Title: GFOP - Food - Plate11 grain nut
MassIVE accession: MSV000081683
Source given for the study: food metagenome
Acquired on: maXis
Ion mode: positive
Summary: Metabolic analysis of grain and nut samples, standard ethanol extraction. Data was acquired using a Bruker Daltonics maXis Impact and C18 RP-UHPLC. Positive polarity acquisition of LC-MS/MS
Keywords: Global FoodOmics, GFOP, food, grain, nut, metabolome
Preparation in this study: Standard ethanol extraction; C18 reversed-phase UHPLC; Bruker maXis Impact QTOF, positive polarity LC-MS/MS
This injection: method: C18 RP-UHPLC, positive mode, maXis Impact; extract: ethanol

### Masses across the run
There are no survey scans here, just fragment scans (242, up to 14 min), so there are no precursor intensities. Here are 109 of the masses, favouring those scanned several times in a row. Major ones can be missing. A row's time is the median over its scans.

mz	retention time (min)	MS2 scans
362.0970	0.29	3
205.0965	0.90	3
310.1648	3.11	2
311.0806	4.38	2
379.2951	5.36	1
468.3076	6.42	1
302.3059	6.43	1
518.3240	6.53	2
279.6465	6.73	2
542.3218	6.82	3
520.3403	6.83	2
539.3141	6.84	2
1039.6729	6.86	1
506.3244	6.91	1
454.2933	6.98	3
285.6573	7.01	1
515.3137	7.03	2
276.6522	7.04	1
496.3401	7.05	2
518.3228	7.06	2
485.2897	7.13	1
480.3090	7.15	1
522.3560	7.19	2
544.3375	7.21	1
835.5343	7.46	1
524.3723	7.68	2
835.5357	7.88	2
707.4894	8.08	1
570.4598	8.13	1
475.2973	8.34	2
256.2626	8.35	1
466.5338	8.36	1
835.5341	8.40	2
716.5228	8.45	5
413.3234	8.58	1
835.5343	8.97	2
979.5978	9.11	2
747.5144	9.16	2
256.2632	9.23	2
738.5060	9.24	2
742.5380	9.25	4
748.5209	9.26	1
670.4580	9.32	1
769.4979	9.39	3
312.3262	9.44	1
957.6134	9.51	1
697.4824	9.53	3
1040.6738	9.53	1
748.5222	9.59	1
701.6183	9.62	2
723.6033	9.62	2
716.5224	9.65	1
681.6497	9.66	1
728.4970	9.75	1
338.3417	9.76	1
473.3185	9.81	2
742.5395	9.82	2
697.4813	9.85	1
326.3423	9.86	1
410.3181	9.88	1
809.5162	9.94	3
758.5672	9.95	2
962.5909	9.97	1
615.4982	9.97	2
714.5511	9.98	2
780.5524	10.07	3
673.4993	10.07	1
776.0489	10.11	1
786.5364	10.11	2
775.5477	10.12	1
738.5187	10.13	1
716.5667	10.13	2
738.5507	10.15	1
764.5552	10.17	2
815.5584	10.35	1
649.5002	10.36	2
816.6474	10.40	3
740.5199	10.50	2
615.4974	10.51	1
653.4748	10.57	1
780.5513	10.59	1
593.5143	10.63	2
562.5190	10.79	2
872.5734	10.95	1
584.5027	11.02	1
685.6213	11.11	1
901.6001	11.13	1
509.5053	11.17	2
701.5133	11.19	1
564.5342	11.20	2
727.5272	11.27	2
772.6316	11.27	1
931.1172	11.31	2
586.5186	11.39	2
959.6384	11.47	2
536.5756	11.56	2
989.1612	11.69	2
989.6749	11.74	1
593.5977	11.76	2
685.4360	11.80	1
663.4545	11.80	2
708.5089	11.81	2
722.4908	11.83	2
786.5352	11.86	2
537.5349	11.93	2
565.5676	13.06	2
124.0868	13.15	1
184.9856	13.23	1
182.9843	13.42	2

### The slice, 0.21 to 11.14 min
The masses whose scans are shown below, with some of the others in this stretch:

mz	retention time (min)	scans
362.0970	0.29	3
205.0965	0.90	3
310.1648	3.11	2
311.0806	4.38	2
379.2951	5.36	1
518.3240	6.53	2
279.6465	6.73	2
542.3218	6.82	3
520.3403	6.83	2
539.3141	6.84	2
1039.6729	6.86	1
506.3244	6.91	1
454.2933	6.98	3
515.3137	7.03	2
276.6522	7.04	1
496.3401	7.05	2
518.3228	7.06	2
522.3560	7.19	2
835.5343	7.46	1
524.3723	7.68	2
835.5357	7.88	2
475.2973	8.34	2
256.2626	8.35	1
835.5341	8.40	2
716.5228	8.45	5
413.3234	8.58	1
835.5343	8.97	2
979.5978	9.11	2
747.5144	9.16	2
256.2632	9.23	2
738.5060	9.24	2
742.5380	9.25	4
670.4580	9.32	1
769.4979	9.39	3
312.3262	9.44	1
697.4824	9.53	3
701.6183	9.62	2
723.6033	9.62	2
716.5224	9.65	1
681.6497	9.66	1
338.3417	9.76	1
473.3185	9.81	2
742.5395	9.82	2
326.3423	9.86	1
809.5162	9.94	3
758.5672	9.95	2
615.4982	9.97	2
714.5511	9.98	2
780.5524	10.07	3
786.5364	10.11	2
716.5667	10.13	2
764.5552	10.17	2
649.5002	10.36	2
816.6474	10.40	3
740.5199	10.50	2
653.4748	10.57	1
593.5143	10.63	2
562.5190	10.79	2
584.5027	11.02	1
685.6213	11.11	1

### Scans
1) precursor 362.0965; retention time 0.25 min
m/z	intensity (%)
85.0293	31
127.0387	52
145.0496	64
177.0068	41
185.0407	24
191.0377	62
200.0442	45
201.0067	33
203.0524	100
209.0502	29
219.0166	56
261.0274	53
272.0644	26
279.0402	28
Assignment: Neutral losses: C6H10O5 to 200.0442.

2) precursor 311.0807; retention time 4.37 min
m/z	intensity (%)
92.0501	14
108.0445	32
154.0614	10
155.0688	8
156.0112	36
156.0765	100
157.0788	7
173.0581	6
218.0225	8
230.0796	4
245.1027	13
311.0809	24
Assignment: Peaks explained: 156.0765 C6H10N3O2+, 156.0112 C6H6NO2S+. Likely Sulfadimethoxine, COc1cc(NS(=O)(=O)c2ccc(N)cc2)nc(OC)n1 (C12H14N4O4S, [M+H]+). Estimated probability 0.79. Class: Benzene and substituted derivatives.
Ranked candidates for C12H14N4O4S [M+H]+: 79% Sulfadimethoxine, COc1cc(NS(=O)(=O)c2ccc(N)cc2)nc(OC)n1; 9% sulphamoprine, COc1cc(OC)nc(NS(=O)(=O)c2ccc(N)cc2)n1; 5% Sulfadoxine, COc1ncnc(NS(=O)(=O)c2ccc(N)cc2)c1OC; 7% something else

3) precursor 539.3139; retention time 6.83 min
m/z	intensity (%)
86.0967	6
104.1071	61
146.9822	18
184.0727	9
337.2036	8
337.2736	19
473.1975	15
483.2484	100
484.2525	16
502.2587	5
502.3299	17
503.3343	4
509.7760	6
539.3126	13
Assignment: By mass alone: 104.1071 C5H14NO+, 86.0967 C5H12N+. Possible markers: 104.1071 (choline).

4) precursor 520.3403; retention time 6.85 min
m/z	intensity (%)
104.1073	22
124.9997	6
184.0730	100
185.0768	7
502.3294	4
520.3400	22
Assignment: Lipid: LPC 18:2 (C26H50NO7P, [M+H]+).

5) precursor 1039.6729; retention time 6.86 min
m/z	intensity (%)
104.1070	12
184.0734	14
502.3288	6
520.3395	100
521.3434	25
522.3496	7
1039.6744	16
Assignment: Elutes with scan 4, and together they fit one molecule, C26H50NO7P, as [M+H]+ there and [2M+H]+ here. That would make the ion C52H101N2O14P2+.

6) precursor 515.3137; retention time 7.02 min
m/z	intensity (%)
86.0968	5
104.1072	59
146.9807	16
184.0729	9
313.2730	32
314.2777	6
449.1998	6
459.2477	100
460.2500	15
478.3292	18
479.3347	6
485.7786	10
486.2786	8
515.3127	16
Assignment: By mass alone: 104.1072 C5H14NO+, 86.0968 C5H12N+. Possible markers: 104.1072 (choline).

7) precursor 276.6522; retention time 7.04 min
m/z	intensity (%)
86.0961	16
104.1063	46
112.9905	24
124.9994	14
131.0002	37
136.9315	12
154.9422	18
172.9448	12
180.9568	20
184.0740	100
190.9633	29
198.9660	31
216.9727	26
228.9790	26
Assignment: Unknown.

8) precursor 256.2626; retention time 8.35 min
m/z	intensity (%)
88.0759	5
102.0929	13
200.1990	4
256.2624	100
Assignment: Neutral losses: C4H8 to 200.1990. Tentative composition C16H34NO+.

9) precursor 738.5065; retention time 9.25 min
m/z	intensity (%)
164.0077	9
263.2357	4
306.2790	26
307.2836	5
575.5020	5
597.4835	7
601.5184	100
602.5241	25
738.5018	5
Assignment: Likely formula C39H74NO8P ([M+Na]+, ion C39H74NNaO8P+). Estimated probability 0.84. Class: Glycerophospholipids.

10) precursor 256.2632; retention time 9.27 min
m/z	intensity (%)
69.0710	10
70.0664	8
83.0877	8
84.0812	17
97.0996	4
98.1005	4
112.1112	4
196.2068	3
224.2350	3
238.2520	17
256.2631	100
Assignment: Neutral losses: H2O to 238.2520. Likely formula C16H33NO ([M+H]+, ion C16H34NO+). A better scan would help confirm this. Estimated probability 0.79.

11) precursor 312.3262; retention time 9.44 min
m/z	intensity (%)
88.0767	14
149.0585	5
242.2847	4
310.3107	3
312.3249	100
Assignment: The ion is C20H42NO+.

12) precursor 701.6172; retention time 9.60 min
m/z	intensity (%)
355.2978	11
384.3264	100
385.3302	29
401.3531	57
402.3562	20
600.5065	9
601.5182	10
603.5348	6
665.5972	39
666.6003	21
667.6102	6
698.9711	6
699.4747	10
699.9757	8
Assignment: Neutral losses: 2 H2O to 665.5972. Tentative composition C44H81N2O4+. Estimated probability 0.67.
Ranked candidates for C44H80N2O4 [M+H]+: 28% CCCCCCC(O)CCCCCCCCCCC(=O)NCc1cccc(CNC(=O)CCCCCCCCCCC(O)CCCCCC)c1; 17% CCCCCCC(O)CCCCCCCCCCC(=O)NCc1ccc(CNC(=O)CCCCCCCCCCC(O)CCCCCC)cc1; 3% CCCCCCCC(O)CCCCCCCCCC(=O)NCc1cccc(CNC(=O)CCCCCCCCCC(O)CCCCCCC)c1; 52% something else

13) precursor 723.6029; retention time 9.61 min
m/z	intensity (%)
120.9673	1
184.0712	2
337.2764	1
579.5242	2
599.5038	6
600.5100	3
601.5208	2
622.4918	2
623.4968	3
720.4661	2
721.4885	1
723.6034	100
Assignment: Tentative composition C44H80N2NaO4+. Another ion of the same compound would help confirm this. Estimated probability 0.68.

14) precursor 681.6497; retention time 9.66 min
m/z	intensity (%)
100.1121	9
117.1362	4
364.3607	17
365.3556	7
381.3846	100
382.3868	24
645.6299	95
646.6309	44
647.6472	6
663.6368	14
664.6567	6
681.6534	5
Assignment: Neutral losses: H2O to 663.6368, 2 H2O to 645.6299. Peaks explained: 645.6299 C42H81N2O2+, 381.3846 C24H49N2O+. Tentatively CCCCCCC(O)CCCCCCCCCCC(=O)NCCCCCCNC(=O)CCCCCCCCCCC(O)CCCCCC or a related isomer (C42H84N2O4, [M+H]+). Estimated probability 0.51. Class: Fatty Acyls.

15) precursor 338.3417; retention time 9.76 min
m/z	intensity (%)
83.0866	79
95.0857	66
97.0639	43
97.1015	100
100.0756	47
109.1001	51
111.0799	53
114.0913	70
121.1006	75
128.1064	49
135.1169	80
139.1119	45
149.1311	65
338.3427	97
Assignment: Likely formula C22H43NO ([M+H]+, ion C22H44NO+). Estimated probability 0.97. Class: Fatty Acyls.

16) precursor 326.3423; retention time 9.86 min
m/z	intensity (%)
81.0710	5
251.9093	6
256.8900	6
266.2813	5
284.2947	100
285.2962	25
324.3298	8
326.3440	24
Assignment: Neutral losses: C3H6 to 284.2947. The ion is C21H44NO+. A better scan would help confirm this. Estimated probability 0.97.
Ranked candidates for C21H43NO [M+H]+: 20% N-propan-2-yloctadecanamide, CCCCCCCCCCCCCCCCCC(=O)NC(C)C; 5% 16-methyl-N-propan-2-ylheptadecanamide, CC(C)CCCCCCCCCCCCCCC(=O)NC(C)C; 75% something else

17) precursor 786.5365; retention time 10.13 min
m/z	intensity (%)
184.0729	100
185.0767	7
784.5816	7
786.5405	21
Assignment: Tentative composition C44H78NNaO7P+. Another ion of the same compound would help confirm this. Estimated probability 0.52.

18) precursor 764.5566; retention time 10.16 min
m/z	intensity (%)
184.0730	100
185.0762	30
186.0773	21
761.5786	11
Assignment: Lipid: PC O-36:6 (C44H78NO7P, [M+H]+).

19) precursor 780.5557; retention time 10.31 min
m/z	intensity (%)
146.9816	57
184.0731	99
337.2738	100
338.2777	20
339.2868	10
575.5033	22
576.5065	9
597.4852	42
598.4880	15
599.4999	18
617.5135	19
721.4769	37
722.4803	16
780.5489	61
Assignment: Fragments: 721.4769 C41H70O8P+, 337.2738 C21H37O3+, 184.0731 C5H15NO4P+. Probably PC 36:5, C44H78NO8P, as [M+H]+. Estimated probability 0.84.

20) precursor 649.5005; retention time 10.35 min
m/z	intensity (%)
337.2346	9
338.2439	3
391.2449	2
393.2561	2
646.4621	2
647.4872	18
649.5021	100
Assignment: Tentative composition C37H70NaO7+. A better scan would help confirm this.

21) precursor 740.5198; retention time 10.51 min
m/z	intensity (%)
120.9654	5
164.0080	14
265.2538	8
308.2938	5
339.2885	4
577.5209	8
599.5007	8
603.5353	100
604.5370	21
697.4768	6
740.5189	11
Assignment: Tentative composition C41H75NO8P+. A better scan would help confirm this. Estimated probability 0.62.

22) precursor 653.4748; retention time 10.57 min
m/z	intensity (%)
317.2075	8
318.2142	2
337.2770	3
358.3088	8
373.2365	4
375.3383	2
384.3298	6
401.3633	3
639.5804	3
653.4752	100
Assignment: Tentative composition C39H66NaO6+.

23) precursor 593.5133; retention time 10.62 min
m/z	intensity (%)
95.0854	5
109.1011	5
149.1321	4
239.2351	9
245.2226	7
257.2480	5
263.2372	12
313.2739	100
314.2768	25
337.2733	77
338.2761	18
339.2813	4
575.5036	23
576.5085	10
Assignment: Neutral losses: H2O to 575.5036. Tentative composition C37H69O5+.

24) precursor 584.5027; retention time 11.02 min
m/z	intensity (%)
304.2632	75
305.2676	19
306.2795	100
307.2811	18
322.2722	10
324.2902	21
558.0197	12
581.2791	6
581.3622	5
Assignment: Likely formula C38H65NO3 ([M+H]+, ion C38H66NO3+). Estimated probability 0.84. Class: Fatty Acyls.
Ranked candidates for C38H65NO3 [M+H]+: 11% CCC=CCC=CCC=CCCCCCCCC(=O)NCCOC(=O)CCCCCCCC=CCC=CCCCCC (in silico); 89% something else

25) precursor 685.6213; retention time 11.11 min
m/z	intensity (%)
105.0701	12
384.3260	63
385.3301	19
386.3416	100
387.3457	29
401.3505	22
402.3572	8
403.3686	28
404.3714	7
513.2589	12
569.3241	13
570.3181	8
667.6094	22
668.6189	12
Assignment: Neutral losses: H2O to 667.6094. Assigned product ions: 386.3416 C26H44NO+, 384.3260 C26H42NO+. Tentative composition C44H81N2O3+. Estimated probability 0.59.
Ranked candidates for C44H80N2O3 [M+H]+: 26% CCCCCCCCCCCCCCCCCC(=O)NCc1cccc(CNC(=O)CCCCCCCCCCC(O)CCCCCC)c1; 74% something else

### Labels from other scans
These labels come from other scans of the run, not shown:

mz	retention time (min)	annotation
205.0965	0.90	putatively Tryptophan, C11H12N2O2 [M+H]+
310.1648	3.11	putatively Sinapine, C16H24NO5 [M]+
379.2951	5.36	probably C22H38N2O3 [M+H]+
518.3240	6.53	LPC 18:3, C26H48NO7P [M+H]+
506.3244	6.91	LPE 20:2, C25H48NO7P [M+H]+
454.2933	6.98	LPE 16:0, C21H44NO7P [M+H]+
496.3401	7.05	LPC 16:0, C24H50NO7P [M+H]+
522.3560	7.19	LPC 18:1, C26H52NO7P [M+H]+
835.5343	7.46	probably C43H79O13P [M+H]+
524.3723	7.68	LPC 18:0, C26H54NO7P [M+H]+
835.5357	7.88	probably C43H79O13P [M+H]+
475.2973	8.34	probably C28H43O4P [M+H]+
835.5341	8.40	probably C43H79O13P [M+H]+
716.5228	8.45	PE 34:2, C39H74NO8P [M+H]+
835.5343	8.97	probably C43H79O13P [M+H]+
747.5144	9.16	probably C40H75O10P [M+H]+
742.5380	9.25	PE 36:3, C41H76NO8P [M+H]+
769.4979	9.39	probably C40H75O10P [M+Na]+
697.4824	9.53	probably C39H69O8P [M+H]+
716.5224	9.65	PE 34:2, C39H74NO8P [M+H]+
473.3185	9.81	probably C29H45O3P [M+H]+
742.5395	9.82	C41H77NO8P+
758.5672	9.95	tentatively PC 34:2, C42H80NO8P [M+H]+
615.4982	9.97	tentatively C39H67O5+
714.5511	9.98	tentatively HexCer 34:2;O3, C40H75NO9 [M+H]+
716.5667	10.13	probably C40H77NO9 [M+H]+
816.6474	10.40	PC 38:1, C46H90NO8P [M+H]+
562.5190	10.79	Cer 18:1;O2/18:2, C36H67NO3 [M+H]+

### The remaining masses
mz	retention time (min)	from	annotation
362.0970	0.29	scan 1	not assigned
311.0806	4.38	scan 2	likely Sulfadimethoxine, C12H14N4O4S [M+H]+, often an added standard
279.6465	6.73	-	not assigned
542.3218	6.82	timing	probably [M+Na]+ of the molecule that gives 520.3403 (LPC 18:2)
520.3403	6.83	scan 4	LPC 18:2, C26H50NO7P [M+H]+
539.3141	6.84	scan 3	not assigned
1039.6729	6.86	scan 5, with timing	probably [2M+H]+ of the molecule that gives 520.3403 (LPC 18:2)
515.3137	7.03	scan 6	not assigned
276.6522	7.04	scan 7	not assigned
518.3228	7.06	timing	probably [M+Na]+ of the molecule that gives 496.3401 (LPC 16:0)
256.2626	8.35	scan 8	tentatively C16H34NO+
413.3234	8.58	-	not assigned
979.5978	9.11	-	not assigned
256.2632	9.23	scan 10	probably C16H33NO [M+H]+
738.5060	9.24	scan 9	probably C39H74NO8P [M+Na]+
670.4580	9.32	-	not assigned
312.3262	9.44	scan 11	probably C20H42NO+
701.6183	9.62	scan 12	tentatively C44H81N2O4+
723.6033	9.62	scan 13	tentatively C44H80N2NaO4+
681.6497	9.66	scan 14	tentatively CCCCCCC(O)CCCCCCCCCCC(=O)NCCCCCCNC(=O)CCCCCCCCCCC(O)CCCCCC or an isomer, C42H84N2O4 [M+H]+, usually a lab contaminant
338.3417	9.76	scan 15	probably C22H43NO [M+H]+
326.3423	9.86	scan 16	probably C21H44NO+
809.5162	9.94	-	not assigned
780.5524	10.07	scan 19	likely PC 36:5, C44H78NO8P [M+H]+
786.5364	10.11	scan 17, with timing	probably [M+Na]+ of the molecule that gives 764.5552 (PC O-36:6)
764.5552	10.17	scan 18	PC O-36:6, C44H78NO7P [M+H]+
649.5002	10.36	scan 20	tentatively C37H70NaO7+
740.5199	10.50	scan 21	tentatively C41H75NO8P+
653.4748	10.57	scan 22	tentatively C39H66NaO6+
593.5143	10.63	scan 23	tentatively C37H69O5+
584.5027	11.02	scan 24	probably C38H65NO3 [M+H]+
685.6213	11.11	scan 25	tentatively C44H81N2O3+

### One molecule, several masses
- At 6.83 min, 3 masses probably come from one molecule, LPC 18:2 (C26H50NO7P): 520.3403 [M+H]+, 542.3218 [M+Na]+ and 1039.6729 [2M+H]+.
- At 7.05 min, 2 masses probably come from one molecule, LPC 16:0 (C24H50NO7P): 496.3401 [M+H]+ and 518.3228 [M+Na]+.
- At 10.17 min, 2 masses probably come from one molecule, PC O-36:6 (C44H78NO7P): 764.5552 [M+H]+ and 786.5364 [M+Na]+.